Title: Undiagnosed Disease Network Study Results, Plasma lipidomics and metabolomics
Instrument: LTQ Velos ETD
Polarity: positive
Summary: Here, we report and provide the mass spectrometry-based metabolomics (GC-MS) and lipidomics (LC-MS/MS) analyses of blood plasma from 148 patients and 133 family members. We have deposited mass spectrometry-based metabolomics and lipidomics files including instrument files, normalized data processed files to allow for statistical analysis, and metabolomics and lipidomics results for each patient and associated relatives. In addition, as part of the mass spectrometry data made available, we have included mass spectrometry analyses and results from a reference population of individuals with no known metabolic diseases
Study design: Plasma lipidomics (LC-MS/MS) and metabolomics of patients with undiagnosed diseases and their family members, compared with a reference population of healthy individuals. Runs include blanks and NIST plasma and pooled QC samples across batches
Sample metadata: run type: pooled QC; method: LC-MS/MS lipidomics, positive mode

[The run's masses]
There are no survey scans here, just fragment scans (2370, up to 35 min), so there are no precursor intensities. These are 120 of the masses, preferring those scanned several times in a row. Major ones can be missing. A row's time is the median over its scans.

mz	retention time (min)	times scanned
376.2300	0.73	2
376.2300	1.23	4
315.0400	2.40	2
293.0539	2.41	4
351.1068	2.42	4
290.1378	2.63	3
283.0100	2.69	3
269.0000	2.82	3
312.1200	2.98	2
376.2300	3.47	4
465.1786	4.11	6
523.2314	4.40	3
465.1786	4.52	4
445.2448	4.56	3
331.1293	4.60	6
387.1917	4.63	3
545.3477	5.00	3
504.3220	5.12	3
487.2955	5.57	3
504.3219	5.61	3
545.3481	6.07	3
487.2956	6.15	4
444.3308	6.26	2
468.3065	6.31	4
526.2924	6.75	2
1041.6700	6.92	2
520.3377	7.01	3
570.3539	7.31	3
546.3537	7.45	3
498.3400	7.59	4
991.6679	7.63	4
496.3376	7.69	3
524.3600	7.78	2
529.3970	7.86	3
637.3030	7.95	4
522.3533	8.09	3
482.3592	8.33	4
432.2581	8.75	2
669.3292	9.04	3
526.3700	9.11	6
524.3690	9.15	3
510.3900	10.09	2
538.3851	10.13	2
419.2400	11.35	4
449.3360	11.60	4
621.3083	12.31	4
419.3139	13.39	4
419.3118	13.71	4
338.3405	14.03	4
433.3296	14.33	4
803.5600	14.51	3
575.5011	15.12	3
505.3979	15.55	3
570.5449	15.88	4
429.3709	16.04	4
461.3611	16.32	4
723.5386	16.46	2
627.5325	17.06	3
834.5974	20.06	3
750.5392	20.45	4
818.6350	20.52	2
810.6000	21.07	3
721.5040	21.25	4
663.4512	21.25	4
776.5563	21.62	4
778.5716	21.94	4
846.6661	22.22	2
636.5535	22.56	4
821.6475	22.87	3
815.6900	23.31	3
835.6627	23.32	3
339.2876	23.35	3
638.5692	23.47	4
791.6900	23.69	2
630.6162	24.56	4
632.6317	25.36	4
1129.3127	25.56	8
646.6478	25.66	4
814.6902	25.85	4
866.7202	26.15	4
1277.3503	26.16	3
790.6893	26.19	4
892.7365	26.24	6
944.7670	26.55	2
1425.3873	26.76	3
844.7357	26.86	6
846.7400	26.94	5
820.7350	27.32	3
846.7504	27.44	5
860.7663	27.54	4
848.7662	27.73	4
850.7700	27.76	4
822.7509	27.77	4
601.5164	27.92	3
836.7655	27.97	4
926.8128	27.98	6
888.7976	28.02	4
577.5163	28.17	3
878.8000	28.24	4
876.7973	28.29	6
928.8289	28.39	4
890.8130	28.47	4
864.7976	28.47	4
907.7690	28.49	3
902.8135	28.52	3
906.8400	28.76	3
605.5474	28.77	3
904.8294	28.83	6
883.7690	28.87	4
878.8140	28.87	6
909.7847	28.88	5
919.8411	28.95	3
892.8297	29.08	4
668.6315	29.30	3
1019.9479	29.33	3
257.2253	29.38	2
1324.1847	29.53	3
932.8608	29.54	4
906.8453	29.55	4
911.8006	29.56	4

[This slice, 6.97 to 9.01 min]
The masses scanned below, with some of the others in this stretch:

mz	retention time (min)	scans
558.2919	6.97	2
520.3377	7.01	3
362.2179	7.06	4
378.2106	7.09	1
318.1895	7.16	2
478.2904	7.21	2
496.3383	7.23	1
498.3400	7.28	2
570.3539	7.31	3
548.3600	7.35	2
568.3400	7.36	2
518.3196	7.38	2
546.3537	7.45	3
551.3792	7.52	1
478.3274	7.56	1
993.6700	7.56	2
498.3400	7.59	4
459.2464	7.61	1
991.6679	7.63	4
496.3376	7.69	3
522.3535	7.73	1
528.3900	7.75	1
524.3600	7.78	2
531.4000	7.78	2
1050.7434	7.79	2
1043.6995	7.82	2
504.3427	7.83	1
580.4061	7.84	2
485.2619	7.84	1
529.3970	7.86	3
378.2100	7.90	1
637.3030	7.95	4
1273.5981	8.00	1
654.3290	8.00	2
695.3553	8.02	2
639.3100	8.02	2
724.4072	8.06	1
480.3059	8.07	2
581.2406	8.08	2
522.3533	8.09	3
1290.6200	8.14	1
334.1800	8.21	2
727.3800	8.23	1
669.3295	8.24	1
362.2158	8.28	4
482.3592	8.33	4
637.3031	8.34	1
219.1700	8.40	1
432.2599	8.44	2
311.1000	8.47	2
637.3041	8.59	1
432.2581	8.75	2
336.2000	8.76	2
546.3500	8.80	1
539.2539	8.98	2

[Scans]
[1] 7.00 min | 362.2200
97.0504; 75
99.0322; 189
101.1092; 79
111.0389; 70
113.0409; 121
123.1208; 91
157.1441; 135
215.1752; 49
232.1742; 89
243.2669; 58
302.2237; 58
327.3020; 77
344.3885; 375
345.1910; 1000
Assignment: Low-mass fragments fit 157.1441 C7H17N4+, 97.0504 C3H5N4+.

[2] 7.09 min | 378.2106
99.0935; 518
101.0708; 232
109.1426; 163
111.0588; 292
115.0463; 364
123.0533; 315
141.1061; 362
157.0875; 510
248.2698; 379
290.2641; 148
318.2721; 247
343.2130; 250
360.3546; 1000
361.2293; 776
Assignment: Low-mass fragments fit 101.0708 C4H9N2O+.

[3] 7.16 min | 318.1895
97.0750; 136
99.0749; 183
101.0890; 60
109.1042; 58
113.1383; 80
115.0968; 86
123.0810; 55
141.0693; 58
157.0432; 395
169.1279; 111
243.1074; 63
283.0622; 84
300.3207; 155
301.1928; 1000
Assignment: Ion formula C15H28NO6+; adduct and structure open. A better scan would help confirm this. Much of the strong signal is not assigned to this ion.

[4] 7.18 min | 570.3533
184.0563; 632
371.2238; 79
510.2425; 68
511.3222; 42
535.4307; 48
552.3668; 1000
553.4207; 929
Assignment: Best ion formula, uncertain: C30H53NO7P+. A better scan would help confirm this. Much of the strong signal is not assigned to this ion.

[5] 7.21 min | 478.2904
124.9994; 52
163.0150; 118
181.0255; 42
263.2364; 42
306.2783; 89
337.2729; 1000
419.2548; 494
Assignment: Level 3: LPE 18:2 | C23H44NO7P | [M+H]+.
Peaks:
- 163.0150 C5H8O4P+
- 181.0255 C5H10O5P+
- 263.2364 C18H31O+
- 306.2783 C20H36NO+
- 337.2729 C21H37O3+
- 419.2548 C21H40O6P+

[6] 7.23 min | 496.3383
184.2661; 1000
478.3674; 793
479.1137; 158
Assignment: Best ion formula, uncertain: C24H51NO7P+. Much of the strong signal is not assigned to this ion.

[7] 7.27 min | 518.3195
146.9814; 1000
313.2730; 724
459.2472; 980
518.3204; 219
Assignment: A weak lead: LPC 16:0, C24H50NO7P, [M+Na]+.
Peaks:
- 146.9814 C2H5NaO4P+
- 313.2730 C19H37O3+
- 459.2472 C21H41NaO7P+
- 518.3204 C24H50NNaO7P+ precursor

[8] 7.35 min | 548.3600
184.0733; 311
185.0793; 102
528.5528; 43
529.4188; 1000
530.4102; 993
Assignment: Best ion formula, uncertain: C28H53NO7P+. The selected precursor is its M+2 isotope peak.

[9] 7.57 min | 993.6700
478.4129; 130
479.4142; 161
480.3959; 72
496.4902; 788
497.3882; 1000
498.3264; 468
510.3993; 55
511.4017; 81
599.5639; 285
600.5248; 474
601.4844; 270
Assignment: Best ion formula, uncertain: C48H101N2O14P2+. The selected precursor is its M+2 isotope peak.

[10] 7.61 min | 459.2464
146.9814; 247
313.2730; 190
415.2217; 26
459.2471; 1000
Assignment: Tentatively C=COP(=O)(O)OCC(O)COC(=O)CCCCCCCCCCCCCCC or a related isomer (C21H41O7P, [M+Na]+).
Structure candidates for C21H41O7P [M+Na]+, most likely first:
- C=COP(=O)(O)OCC(O)COC(=O)CCCCCCCCCCCCCCC 25%
- CCCCCCCCCCCCCCCC(=O)OCC(O)COP1(=O)OCCO1 (in silico) 10%
- not listed 65%
Peaks:
- 146.9814 C2H5NaO4P+
- 313.2730 C19H37O3+
- 459.2471 C21H41NaO7P+ precursor

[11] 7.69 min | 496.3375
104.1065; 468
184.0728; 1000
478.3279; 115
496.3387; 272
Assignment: lysophosphatidylcholine; LPC 16:0; C24H50NO7P; [M+H]+.
Peaks:
- 104.1065 C5H14NO+
- 184.0728 C5H15NO4P+
- 478.3279 C24H49NO6P+
- 496.3387 C24H51NO7P+ precursor

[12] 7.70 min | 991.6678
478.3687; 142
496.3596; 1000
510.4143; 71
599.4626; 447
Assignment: Elutes with scan 11, and the two masses fit one molecule, C24H50NO7P, as [M+H]+ there and [2M+H]+ here. So this ion is probably C48H101N2O14P2+.
Peaks:
- 510.4143 C30H56NO5+

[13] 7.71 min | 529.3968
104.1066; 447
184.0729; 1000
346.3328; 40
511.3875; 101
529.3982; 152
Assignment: Mass differences fit H2O to 511.3875. Formula candidates: C32H53N2O4+, score 0.76; C25H58N2O7P+, score 0.23. Under C32H53N2O4+: assigned ions: 511.3875 C32H51N2O3+, 104.1066 C5H14NO+.

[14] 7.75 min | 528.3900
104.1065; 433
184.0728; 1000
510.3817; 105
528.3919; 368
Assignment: Low-mass fragments fit 104.1065 C5H14NO+. Commonly read as 104.1065 (choline), though other structures fit. Formula candidates: C28H55N3O4P+, score 0.14.

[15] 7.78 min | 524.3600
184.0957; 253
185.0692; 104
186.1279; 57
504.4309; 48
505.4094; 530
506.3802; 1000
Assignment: Best ion formula, uncertain: C26H53NO7P+. The selected precursor is its M+2 isotope peak.

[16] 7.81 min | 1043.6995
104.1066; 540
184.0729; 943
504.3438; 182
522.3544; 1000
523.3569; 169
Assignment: Ion formula C52H105N2O14P2+; adduct and structure open.
Peaks:
- 104.1066 C5H14NO+
- 184.0729 C5H15NO4P+

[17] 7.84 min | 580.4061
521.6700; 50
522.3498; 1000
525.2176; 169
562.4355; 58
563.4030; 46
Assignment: Best ion formula, uncertain: C28H59N3O7P+. A better scan would help confirm this. Much of the strong signal is not assigned to this ion.

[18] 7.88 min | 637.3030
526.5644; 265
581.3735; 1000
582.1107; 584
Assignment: Best ion formula, uncertain: C33H51O8P2+. This ion alone may not settle the call. Much of the strong signal is not assigned to this ion.

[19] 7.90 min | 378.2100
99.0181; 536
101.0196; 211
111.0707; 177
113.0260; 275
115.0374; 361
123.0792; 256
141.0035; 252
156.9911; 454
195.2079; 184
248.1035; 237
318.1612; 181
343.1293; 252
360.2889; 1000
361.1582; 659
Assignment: Low-mass fragments fit 99.0181 C3H3N2O2+.

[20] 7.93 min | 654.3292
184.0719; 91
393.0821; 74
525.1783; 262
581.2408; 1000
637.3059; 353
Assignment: Best ion formula, uncertain: C33H54NO8P2+.
Structure candidates for C33H50O8P2 [M+NH4]+, most likely first:
- CC(C)(C)c1ccc(OP2(=O)OCC3(CO2)COP(=O)(Oc2ccc(C(C)(C)C)cc2C(C)(C)C)OC3)c(C(C)(C)C)c1 33%
- not listed 67%
Peaks:
- 184.0719 C5H15NO4P+
- 525.1783 C25H35O8P2+
- 581.2408 C29H43O8P2+
- 637.3059 C33H51O8P2+

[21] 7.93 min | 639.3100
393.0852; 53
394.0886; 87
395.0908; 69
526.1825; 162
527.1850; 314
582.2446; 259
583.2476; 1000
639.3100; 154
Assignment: Mass differences fit C4H8 to 583.2476. Formula candidates: C31H47N2O12+, score 0.15.

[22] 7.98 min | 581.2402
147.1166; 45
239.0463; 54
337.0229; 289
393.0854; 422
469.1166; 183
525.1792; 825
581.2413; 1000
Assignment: Mass differences fit C4H8 to 525.1792. Low-mass fragments fit 147.1166 C11H15+. Formula candidates: C29H43O8P2+, score 0.27.

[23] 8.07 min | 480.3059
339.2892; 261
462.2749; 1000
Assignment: Best ion formula, uncertain: C23H47NO7P+. A better scan would help confirm this.

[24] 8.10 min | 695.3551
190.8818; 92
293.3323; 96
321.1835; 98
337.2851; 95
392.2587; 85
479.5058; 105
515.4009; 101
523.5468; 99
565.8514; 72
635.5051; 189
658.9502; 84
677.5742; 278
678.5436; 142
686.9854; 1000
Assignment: Best ion formula, uncertain: C35H57N2O8P2+. This ion alone may not settle the call. Much of the strong signal is not assigned to this ion.

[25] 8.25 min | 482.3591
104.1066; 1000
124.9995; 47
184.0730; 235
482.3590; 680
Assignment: Probably LPC O-16:0, C24H52NO6P, as [M+H]+.
Peaks:
- 104.1066 C5H14NO+
- 124.9995 C2H6O4P+
- 184.0730 C5H15NO4P+
- 482.3590 C24H53NO6P+ precursor

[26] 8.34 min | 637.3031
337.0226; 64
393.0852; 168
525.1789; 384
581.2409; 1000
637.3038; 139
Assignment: [M+H]+ of C33H50O8P2; best candidate, uncertain: CC(C)(C)c1ccc(OP2(=O)OCC3(CO2)COP(=O)(Oc2ccc(C(C)(C)C)cc2C(C)(C)C)OC3)c(C(C)(C)C)c1. A better scan would help confirm this.
Structure candidates for C33H50O8P2 [M+H]+, most likely first:
- CC(C)(C)c1ccc(OP2(=O)OCC3(CO2)COP(=O)(Oc2ccc(C(C)(C)C)cc2C(C)(C)C)OC3)c(C(C)(C)C)c1 58%
- not listed 42%
Peaks:
- 337.0226 C11H15O8P2+
- 393.0852 C15H23O8P2+
- 525.1789 C25H35O8P2+
- 581.2409 C29H43O8P2+
- 637.3038 C33H51O8P2+ precursor

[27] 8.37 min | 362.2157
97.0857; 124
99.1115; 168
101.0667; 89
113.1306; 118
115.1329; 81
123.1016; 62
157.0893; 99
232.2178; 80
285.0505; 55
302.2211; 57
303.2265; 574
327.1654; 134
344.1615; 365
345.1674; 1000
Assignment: Ion formula C17H32NO7+; adduct and structure open. A better scan would help confirm this.

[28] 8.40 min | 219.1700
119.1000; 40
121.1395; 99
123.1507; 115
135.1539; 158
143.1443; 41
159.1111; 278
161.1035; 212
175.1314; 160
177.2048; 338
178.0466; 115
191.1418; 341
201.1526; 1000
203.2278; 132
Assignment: Best ion formula, uncertain: C10H23N2O3+. A better scan would help confirm this.

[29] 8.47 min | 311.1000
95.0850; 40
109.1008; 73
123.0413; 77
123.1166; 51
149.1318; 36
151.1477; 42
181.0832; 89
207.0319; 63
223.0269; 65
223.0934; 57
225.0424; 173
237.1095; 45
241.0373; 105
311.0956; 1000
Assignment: Low-mass fragments fit 109.1008 C8H13+, 95.0850 C7H11+.

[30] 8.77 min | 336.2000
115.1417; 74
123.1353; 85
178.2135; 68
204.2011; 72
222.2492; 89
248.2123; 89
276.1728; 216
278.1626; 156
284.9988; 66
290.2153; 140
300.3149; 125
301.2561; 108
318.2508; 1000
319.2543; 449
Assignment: Ion formula C15H30NO7+; adduct and structure open. This ion alone may not settle the call.

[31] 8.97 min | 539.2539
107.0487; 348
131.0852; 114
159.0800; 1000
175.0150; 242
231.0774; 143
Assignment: Low-mass fragments fit 131.0852 C10H11+, 107.0487 C7H7O+.

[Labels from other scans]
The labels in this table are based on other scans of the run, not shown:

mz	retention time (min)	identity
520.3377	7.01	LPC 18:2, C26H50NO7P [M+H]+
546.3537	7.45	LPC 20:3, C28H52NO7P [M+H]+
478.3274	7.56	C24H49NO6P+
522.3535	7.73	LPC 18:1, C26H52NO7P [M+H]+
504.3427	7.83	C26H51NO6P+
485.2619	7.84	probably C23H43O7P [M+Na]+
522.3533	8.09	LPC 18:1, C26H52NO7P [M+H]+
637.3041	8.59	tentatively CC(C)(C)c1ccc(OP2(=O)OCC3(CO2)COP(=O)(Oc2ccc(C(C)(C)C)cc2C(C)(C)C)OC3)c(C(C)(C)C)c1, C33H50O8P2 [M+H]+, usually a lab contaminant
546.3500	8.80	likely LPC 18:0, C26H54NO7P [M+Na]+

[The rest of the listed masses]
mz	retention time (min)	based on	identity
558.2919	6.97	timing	probably [M+K]+ of the molecule that gives 520.3377 (LPC 18:2)
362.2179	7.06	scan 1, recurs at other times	no label (perhaps background, or a peak's tail)
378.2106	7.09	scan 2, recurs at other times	no label (perhaps background, or a peak's tail)
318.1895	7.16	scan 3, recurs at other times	probably C15H28NO6+ (the spectrum may be mixed) (perhaps background, or a peak's tail)
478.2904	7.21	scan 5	LPE 18:2, C23H44NO7P [M+H]+
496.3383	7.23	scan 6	tentatively C24H51NO7P+ (the spectrum may be mixed)
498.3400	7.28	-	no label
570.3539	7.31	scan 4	tentatively C30H53NO7P+ (the spectrum may be mixed)
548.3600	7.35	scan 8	perhaps an isotope peak of C28H53NO7P+
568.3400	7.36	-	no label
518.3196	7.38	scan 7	tentatively LPC 16:0, C24H50NO7P [M+Na]+
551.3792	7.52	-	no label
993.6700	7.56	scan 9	perhaps an isotope peak of C48H101N2O14P2+
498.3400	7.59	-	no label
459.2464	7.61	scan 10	tentatively C=COP(=O)(O)OCC(O)COC(=O)CCCCCCCCCCCCCCC or an isomer, C21H41O7P [M+Na]+
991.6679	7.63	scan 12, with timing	probably [2M+H]+ of the molecule that gives 496.3376 (LPC 16:0)
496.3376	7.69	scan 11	LPC 16:0, C24H50NO7P [M+H]+
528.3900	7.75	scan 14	no label
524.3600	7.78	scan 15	perhaps an isotope peak of C26H53NO7P+
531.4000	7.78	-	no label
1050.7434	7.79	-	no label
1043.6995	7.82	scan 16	C52H105N2O14P2+
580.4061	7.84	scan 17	tentatively C28H59N3O7P+ (the spectrum may be mixed)
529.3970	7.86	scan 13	no label
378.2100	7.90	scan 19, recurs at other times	no label (perhaps background, or a peak's tail)
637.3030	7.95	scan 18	tentatively C33H51O8P2+ (the spectrum may be mixed)
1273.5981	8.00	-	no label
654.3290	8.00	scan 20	tentatively C33H54NO8P2+
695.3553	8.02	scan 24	tentatively C35H57N2O8P2+ (the spectrum may be mixed)
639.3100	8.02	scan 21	no label
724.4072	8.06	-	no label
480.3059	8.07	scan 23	tentatively C23H47NO7P+
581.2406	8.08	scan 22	no label
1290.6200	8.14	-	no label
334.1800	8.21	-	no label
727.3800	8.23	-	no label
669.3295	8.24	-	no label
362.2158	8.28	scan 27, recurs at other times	probably C17H32NO7+ (perhaps background, or a peak's tail)
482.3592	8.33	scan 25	likely LPC O-16:0, C24H52NO6P [M+H]+
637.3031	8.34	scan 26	tentatively CC(C)(C)c1ccc(OP2(=O)OCC3(CO2)COP(=O)(Oc2ccc(C(C)(C)C)cc2C(C)(C)C)OC3)c(C(C)(C)C)c1, C33H50O8P2 [M+H]+, usually a lab contaminant
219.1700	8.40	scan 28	tentatively C10H23N2O3+
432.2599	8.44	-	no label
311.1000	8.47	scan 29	no label
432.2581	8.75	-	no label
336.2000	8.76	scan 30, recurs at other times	probably C15H30NO7+ (perhaps background, or a peak's tail)
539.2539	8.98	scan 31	no label

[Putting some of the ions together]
- At 7.01 min, 2 masses probably come from one molecule, LPC 18:2 (C26H50NO7P): 520.3377 [M+H]+ and 558.2919 [M+K]+.
- At 7.69 min, 2 masses probably come from one molecule, LPC 16:0 (C24H50NO7P): 496.3376 [M+H]+ and 991.6679 [2M+H]+.